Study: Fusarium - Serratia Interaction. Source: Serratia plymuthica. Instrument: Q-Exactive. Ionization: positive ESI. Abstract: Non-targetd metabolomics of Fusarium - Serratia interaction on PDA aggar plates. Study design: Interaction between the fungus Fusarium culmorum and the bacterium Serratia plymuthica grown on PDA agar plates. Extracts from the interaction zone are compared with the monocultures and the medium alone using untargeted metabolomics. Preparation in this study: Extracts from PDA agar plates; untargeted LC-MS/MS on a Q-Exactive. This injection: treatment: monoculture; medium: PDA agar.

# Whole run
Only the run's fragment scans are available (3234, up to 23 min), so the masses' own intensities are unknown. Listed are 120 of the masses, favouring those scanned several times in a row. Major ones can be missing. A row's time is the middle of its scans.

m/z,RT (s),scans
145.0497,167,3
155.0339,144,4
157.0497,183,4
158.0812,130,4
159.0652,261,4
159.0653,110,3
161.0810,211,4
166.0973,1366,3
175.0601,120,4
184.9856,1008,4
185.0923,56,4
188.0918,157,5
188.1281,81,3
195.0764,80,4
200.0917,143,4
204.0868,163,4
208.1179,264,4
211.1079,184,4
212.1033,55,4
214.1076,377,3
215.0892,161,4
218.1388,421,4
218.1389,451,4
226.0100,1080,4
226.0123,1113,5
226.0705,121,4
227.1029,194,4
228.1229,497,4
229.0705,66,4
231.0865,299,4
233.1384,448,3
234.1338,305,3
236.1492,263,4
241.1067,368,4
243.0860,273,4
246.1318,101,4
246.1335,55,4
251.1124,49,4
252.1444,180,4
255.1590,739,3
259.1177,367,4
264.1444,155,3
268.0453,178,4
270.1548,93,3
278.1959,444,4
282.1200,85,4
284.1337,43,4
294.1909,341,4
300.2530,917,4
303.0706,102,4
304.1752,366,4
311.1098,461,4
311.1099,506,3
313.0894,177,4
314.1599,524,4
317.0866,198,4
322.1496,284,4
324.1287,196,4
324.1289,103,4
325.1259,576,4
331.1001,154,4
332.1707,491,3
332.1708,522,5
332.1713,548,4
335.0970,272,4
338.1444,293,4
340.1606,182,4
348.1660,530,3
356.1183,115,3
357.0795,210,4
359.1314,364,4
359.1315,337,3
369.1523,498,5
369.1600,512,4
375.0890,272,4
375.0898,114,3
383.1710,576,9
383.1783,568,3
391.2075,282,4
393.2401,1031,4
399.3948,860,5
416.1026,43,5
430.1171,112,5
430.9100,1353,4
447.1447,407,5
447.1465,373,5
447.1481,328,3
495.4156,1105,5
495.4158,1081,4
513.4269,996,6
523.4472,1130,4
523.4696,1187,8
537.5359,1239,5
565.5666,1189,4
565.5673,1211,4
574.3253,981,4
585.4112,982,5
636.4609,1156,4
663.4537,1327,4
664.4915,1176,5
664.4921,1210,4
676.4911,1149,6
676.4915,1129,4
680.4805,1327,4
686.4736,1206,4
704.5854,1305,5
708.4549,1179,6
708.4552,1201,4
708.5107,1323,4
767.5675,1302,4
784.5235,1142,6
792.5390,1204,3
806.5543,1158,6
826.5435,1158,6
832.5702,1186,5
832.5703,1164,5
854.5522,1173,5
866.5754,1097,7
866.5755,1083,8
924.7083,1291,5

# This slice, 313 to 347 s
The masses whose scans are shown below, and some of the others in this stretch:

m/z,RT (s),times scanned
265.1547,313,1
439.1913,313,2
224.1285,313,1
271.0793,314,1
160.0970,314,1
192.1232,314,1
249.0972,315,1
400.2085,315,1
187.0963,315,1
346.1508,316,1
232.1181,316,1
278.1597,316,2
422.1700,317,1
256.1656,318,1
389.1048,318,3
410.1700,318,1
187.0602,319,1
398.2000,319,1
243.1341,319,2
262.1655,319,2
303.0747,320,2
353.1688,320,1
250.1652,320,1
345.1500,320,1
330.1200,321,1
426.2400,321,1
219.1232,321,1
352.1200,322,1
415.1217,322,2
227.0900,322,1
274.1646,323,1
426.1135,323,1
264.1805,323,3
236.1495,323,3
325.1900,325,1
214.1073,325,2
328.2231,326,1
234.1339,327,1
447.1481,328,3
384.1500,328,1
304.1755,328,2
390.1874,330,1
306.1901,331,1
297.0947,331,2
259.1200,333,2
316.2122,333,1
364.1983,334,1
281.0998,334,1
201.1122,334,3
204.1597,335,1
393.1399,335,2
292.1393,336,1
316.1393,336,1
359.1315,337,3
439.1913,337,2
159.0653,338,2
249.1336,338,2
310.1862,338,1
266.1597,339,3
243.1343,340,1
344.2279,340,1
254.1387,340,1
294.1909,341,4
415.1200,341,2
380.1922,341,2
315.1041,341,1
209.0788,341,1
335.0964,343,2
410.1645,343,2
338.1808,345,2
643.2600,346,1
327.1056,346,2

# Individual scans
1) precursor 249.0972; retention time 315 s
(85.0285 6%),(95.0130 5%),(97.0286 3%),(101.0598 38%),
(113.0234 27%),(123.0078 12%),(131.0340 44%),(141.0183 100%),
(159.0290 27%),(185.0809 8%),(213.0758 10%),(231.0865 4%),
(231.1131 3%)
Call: Losses from the precursor: 2 H2O to 213.0758. Fragments: 131.0340 C5H7O4+, 101.0598 C5H9O2+. C10H17O7+; most likely C10H16O7 as [M+H]+. No structure assigned.

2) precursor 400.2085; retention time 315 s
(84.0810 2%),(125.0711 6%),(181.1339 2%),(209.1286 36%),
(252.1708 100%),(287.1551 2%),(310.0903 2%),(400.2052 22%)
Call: C16H32NO10+; most likely C16H28O10 as [M+NH4]+. No structure assigned. The selected precursor is its M+2 isotope peak.

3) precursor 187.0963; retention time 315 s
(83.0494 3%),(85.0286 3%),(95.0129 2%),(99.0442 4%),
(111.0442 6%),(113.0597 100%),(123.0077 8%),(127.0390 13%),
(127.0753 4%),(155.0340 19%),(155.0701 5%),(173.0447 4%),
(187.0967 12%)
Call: C9H15O4+; most likely C9H14O4 as [M+H]+. No structure assigned.

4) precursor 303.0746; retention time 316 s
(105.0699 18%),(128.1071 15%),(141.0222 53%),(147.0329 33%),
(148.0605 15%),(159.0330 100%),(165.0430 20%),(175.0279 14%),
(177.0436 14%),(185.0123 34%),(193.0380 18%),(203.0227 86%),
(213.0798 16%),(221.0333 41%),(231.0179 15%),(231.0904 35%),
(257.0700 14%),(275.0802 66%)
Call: Losses from the precursor: CO to 275.0802, CH2O2 to 257.0700, C6H10O5 to 141.0222. Low-mass fragments fit 128.1071 C7H14NO+, 105.0699 C8H9+. Tentative formulas, best first: C10H15N4O5S+ 0.14. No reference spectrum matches.

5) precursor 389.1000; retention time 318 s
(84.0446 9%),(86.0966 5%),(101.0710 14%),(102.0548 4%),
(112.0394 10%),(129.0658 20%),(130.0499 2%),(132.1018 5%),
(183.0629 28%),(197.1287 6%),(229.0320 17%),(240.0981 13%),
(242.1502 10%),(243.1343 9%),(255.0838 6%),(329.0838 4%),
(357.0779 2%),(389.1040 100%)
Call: Low-mass fragments fit 129.0658 C5H9N2O2+, 112.0394 C5H6NO2+, 101.0710 C4H9N2O+, 86.0966 C5H12N+, 84.0446 C4H6NO+. Possible markers: 86.0966 (leucine or isoleucine immonium), 84.0446 (glutamate or glutamine fragment). No confident formula. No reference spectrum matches.

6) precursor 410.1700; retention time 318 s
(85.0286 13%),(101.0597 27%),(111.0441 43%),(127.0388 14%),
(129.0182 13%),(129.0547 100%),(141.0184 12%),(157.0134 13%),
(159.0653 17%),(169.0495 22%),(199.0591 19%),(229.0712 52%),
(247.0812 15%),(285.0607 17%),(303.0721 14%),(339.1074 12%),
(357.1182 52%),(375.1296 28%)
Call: Low-mass fragments fit 129.0547 C6H9O3+, 85.0286 C4H5O2+. No confident formula. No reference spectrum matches.

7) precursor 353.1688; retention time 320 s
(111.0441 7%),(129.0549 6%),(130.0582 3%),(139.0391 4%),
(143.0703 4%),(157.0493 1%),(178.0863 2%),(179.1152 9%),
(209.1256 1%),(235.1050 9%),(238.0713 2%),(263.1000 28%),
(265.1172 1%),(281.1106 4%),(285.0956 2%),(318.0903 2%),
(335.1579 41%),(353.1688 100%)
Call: Losses from the precursor: H2O to 335.1579. Low-mass fragments fit 139.0391 C7H7O3+, 129.0549 C6H9O3+, 111.0441 C6H7O2+. Tentative formulas, best first: C15H26N2NaO6+ 0.69. If right, neutral C15H26N2O6, [M+Na]+. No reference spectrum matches.

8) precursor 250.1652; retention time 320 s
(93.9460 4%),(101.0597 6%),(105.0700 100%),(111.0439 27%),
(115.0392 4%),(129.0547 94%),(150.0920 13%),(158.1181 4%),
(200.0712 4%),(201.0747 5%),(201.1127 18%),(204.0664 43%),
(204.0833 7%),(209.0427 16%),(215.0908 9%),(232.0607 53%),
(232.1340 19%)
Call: C11H24NO5+; most likely C11H20O5 as [M+NH4]+. No structure assigned.

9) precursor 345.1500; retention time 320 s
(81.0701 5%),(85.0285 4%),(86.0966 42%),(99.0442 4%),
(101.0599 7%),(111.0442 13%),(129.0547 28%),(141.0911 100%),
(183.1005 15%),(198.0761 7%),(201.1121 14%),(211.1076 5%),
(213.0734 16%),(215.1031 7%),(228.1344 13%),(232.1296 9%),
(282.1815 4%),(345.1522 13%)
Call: Low-mass fragments fit 141.0911 C8H13O2+, 129.0547 C6H9O3+, 111.0442 C6H7O2+, 101.0599 C5H9O2+, 86.0966 C5H12N+. Possible markers: 86.0966 (leucine or isoleucine immonium). No confident formula. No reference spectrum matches.

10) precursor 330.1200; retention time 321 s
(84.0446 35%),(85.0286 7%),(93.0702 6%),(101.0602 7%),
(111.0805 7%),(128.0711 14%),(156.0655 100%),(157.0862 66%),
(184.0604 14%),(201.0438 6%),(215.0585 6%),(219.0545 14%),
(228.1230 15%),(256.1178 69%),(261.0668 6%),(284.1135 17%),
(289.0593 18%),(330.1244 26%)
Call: Losses from the precursor: CH2O2 to 284.1135. Low-mass fragments fit 157.0862 C8H13O3+, 128.0711 C6H10NO2+, 101.0602 C5H9O2+, 85.0286 C4H5O2+, 84.0446 C4H6NO+. Possible markers: 84.0446 (glutamate or glutamine fragment). Tentative formulas, best first: C14H20NO8+ 0.30. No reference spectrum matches.

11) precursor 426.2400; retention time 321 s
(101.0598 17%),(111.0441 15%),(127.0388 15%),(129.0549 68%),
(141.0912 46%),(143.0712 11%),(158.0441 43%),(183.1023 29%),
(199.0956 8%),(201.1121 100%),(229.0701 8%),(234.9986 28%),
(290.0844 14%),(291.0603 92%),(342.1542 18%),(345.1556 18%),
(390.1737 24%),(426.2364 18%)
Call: Low-mass fragments fit 141.0912 C8H13O2+, 129.0549 C6H9O3+, 111.0441 C6H7O2+, 101.0598 C5H9O2+. No confident formula. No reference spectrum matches.

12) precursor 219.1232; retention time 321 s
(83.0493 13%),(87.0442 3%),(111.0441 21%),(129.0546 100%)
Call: Assigned ions: 129.0546 C6H9O3+, 111.0441 C6H7O2+. C10H19O5+; most likely C10H18O5 as [M+H]+. No structure assigned.
Candidates for C10H18O5 [M+H]+, with the chance of each: 6-(2-hydroxybutoxy)-6-oxohexanoic acid, CCC(O)COC(=O)CCCCC(=O)O (0.24); 6-(3-hydroxybutoxy)-6-oxohexanoic acid, CC(O)CCOC(=O)CCCCC(=O)O (0.12); 6-(3-hydroxybutan-2-yloxy)-6-oxohexanoic acid, CC(O)C(C)OC(=O)CCCCC(=O)O (0.06); none of these (0.58)

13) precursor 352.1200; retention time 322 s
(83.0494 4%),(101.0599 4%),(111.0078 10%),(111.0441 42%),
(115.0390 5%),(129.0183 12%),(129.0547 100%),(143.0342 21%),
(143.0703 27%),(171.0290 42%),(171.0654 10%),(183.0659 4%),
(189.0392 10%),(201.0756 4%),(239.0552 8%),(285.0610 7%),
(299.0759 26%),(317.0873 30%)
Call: Low-mass fragments fit 129.0547 C6H9O3+, 111.0441 C6H7O2+, 111.0078 C5H3O3+. No confident formula. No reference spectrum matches.

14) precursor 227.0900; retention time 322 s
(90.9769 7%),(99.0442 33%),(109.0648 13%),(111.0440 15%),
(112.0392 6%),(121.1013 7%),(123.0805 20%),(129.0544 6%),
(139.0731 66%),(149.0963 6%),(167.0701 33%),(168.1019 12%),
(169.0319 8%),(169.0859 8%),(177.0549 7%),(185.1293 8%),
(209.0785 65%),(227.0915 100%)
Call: Losses from the precursor: H2O to 209.0785. Ion formula probably C11H15O5+. May be an in-source fragment.

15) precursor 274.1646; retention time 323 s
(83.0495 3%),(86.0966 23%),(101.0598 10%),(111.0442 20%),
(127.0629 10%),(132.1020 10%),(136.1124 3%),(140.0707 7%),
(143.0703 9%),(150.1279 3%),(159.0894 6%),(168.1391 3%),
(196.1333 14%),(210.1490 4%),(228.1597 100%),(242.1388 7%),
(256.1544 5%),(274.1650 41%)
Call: C13H24NO5+; most likely C13H23NO5 as [M+H]+. No structure assigned. Class: Carboxylic acids and derivatives.

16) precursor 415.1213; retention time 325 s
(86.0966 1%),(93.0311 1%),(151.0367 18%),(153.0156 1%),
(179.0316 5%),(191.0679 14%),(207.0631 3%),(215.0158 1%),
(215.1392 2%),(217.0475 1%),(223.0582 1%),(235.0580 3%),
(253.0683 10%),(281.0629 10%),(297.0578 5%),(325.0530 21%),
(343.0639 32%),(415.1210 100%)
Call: Assigned ions: 343.0639 C12H16NaO10+, 325.0530 C12H14NaO9+, 191.0679 C9H12NaO3+, 151.0367 C6H8NaO3+. C16H24NaO11+; most likely C16H24O11 as [M+Na]+. No structure assigned.

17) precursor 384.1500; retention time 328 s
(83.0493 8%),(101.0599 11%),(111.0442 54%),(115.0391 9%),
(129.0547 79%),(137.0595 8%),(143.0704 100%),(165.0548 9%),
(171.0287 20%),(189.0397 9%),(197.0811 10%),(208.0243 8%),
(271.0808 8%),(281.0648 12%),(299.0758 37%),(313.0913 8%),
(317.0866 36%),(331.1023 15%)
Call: C14H26NO11+; most likely C14H22O11 as [M+NH4]+. No structure assigned.

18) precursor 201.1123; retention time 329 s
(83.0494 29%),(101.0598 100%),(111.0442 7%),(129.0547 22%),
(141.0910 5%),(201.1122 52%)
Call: Peaks explained: 141.0910 C8H13O2+, 129.0547 C6H9O3+, 111.0442 C6H7O2+, 101.0598 C5H9O2+, 83.0494 C5H7O+. The ion is C10H17O4+.

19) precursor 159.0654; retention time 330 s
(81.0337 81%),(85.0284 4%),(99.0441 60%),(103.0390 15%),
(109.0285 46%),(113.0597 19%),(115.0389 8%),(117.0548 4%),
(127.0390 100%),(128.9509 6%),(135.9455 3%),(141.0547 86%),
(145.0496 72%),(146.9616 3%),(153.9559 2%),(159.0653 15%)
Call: The ion is C7H11O4+.

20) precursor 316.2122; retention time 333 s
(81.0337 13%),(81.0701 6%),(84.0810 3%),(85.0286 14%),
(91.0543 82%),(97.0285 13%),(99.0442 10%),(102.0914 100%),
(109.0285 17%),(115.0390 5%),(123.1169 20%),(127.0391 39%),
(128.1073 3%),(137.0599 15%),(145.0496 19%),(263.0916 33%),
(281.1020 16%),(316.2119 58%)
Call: C16H30NO5+; most likely C16H29NO5 as [M+H]+. No structure assigned. A better scan would help confirm this.
Candidates for C16H29NO5 [M+H]+, with the chance of each: COC(=O)CCC(=O)OCCN1C(C)(C)CC(O)CC1(C)C (0.09); CC1(C)CC(OC(=O)CCCC(=O)O)CC(C)(C)N1CCO (in silico) (0.03); none of these (0.88)

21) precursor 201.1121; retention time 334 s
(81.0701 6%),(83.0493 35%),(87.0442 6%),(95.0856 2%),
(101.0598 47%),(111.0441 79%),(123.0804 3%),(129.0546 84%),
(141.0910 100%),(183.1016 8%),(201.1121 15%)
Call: Fragment formulas: 141.0910 C8H13O2+, 129.0546 C6H9O3+, 111.0441 C6H7O2+, 101.0598 C5H9O2+. The ion is C10H17O4+.

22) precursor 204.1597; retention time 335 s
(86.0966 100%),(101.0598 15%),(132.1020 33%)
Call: Fragment formulas: 132.1020 C6H14NO2+, 86.0966 C5H12N+. C10H22NO3+; most likely C10H21NO3 as [M+H]+. No structure assigned.

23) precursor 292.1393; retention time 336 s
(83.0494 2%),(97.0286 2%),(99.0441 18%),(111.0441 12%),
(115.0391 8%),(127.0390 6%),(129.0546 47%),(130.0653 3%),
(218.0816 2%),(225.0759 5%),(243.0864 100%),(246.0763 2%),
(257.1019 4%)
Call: Fragment formulas: 243.0864 C11H15O6+, 129.0546 C6H9O3+, 111.0441 C6H7O2+, 99.0441 C5H7O2+. C12H22NO7+; most likely C12H18O7 as [M+NH4]+. No structure assigned.

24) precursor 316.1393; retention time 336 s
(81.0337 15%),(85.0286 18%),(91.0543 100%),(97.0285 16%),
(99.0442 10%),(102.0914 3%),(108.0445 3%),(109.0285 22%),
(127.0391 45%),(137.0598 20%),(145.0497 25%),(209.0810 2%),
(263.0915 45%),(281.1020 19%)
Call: The ion is C14H22NO7+. Class: Organooxygen compounds.

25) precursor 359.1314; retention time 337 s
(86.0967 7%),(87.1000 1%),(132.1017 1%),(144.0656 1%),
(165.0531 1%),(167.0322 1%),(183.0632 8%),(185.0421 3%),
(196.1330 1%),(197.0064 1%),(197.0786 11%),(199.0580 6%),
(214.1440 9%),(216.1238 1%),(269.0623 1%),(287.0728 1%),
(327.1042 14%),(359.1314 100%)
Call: Losses from the precursor: CH4O to 327.1042, C6H10O5 to 197.0786. Low-mass fragments fit 86.0967 C5H12N+. Possible markers: 86.0967 (leucine or isoleucine immonium). No confident formula. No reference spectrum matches.

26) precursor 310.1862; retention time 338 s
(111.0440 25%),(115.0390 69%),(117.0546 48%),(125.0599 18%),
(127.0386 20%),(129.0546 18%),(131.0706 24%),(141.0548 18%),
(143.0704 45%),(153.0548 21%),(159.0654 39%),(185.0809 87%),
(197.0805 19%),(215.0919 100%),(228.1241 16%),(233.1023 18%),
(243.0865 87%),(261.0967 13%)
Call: Low-mass fragments fit 131.0706 C6H11O3+, 117.0546 C5H9O3+. No confident formula. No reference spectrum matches.

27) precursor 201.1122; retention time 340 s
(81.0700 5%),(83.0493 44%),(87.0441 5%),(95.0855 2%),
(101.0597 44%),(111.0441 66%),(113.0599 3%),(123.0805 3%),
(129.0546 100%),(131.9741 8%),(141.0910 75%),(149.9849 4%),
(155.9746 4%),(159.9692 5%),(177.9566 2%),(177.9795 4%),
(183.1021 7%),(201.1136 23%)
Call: Fragments: 141.0910 C8H13O2+, 129.0546 C6H9O3+. The ion is C10H17O4+.

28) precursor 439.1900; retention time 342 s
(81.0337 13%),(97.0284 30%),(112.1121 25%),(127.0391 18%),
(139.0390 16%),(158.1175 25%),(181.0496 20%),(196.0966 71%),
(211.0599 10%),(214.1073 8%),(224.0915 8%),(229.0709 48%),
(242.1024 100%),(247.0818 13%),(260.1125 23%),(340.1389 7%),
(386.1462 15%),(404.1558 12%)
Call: Ion formula probably C17H31N2O11+. A better scan would help confirm this.

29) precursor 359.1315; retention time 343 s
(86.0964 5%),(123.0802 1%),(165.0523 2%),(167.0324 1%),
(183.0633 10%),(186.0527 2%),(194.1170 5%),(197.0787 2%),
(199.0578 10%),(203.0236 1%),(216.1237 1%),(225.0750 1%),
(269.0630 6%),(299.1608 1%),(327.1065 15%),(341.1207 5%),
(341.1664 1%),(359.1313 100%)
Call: Losses from the precursor: H2O to 341.1207, CH4O to 327.1065, C6H10O5 to 197.0787. Low-mass fragments fit 86.0964 C5H12N+. Possible markers: 86.0964 (leucine or isoleucine immonium). No confident formula. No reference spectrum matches.

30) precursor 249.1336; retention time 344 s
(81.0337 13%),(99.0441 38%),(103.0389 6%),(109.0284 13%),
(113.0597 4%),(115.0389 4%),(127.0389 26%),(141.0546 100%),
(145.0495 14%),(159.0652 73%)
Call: C11H21O6+; most likely C11H20O6 as [M+H]+. No structure assigned.

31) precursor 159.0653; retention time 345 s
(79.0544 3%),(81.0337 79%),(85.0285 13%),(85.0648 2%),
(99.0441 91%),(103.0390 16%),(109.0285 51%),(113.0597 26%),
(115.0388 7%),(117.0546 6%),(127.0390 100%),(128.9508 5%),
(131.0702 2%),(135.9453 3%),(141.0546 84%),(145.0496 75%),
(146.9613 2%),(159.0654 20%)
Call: Level 4: C7H11O4+.

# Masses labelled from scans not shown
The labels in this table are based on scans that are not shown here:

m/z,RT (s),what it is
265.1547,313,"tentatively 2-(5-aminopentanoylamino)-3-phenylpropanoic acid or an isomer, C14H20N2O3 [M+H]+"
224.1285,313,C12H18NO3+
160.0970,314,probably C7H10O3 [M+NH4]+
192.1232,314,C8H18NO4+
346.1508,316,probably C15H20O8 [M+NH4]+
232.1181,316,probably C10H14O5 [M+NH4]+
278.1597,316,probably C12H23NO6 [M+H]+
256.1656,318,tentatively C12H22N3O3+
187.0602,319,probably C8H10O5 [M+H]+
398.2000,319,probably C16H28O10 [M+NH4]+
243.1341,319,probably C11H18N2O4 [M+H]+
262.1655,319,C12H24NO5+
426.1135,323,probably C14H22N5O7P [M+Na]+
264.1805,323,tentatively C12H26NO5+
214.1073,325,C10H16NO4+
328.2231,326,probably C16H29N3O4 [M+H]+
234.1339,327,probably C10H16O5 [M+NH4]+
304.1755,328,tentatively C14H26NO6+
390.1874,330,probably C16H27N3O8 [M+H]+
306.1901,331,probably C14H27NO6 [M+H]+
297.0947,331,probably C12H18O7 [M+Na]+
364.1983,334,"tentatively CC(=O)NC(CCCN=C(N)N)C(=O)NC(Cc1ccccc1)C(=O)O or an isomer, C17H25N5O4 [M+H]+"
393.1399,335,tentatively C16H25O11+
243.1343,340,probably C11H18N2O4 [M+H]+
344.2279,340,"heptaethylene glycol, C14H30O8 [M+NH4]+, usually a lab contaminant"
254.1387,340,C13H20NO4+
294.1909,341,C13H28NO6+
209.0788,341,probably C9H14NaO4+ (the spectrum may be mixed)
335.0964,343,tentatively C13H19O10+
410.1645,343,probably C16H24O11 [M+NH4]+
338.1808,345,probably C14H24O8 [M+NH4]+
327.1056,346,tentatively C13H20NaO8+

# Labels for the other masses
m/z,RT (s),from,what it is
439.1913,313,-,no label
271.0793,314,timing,probably [M+Na]+ of the molecule that gives 249.0972 (C10H16O7)
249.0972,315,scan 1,probably C10H16O7 [M+H]+
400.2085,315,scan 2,perhaps an isotope peak of C16H32NO10+
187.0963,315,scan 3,probably C9H14O4 [M+H]+
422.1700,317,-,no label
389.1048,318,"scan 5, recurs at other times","no label (perhaps background, or a peak's tail)"
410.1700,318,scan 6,no label
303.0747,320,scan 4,no label
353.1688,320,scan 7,no label
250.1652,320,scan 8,probably C11H20O5 [M+NH4]+
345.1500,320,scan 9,no label
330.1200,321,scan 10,no label
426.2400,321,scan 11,no label
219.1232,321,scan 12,probably C10H18O5 [M+H]+
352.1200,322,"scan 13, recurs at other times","no label (perhaps background, or a peak's tail)"
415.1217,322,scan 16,probably C16H24O11 [M+Na]+
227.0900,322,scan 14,tentatively C11H15O5+
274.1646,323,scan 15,probably C13H23NO5 [M+H]+
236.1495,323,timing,probably [M+NH4]+ of the molecule that gives 219.1232 (C10H18O5)
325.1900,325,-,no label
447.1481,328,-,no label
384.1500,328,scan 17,probably C14H22O11 [M+NH4]+
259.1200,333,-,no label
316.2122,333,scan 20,probably C16H29NO5 [M+H]+
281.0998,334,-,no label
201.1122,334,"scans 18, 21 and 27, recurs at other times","C10H17O4+ (perhaps background, or a peak's tail)"
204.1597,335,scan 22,probably C10H21NO3 [M+H]+
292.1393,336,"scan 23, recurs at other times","probably C12H18O7 [M+NH4]+ (perhaps background, or a peak's tail)"
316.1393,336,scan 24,C14H22NO7+
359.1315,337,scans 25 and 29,no label
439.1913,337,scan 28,tentatively C17H31N2O11+
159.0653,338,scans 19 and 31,C7H11O4+
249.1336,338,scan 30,probably C11H20O6 [M+H]+
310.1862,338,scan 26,no label
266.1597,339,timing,probably [M+NH4]+ of the molecule that gives 249.1336 (C11H20O6)
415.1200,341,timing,probably [M+Na]+ of the molecule that gives 410.1645 (C16H24O11)
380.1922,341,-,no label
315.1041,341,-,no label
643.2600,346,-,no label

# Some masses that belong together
- At 315 s, 2 masses probably come from one molecule, C10H16O7: 249.0972 [M+H]+ and 271.0793 [M+Na]+.
- At 321 s, 2 masses probably come from one molecule, C10H18O5: 219.1232 [M+H]+ and 236.1495 [M+NH4]+.
- At 338 s, 2 masses probably come from one molecule, C11H20O6: 249.1336 [M+H]+ and 266.1597 [M+NH4]+.
- At 343 s, 2 masses probably come from one molecule, C16H24O11: 410.1645 [M+NH4]+ and 415.1200 [M+Na]+.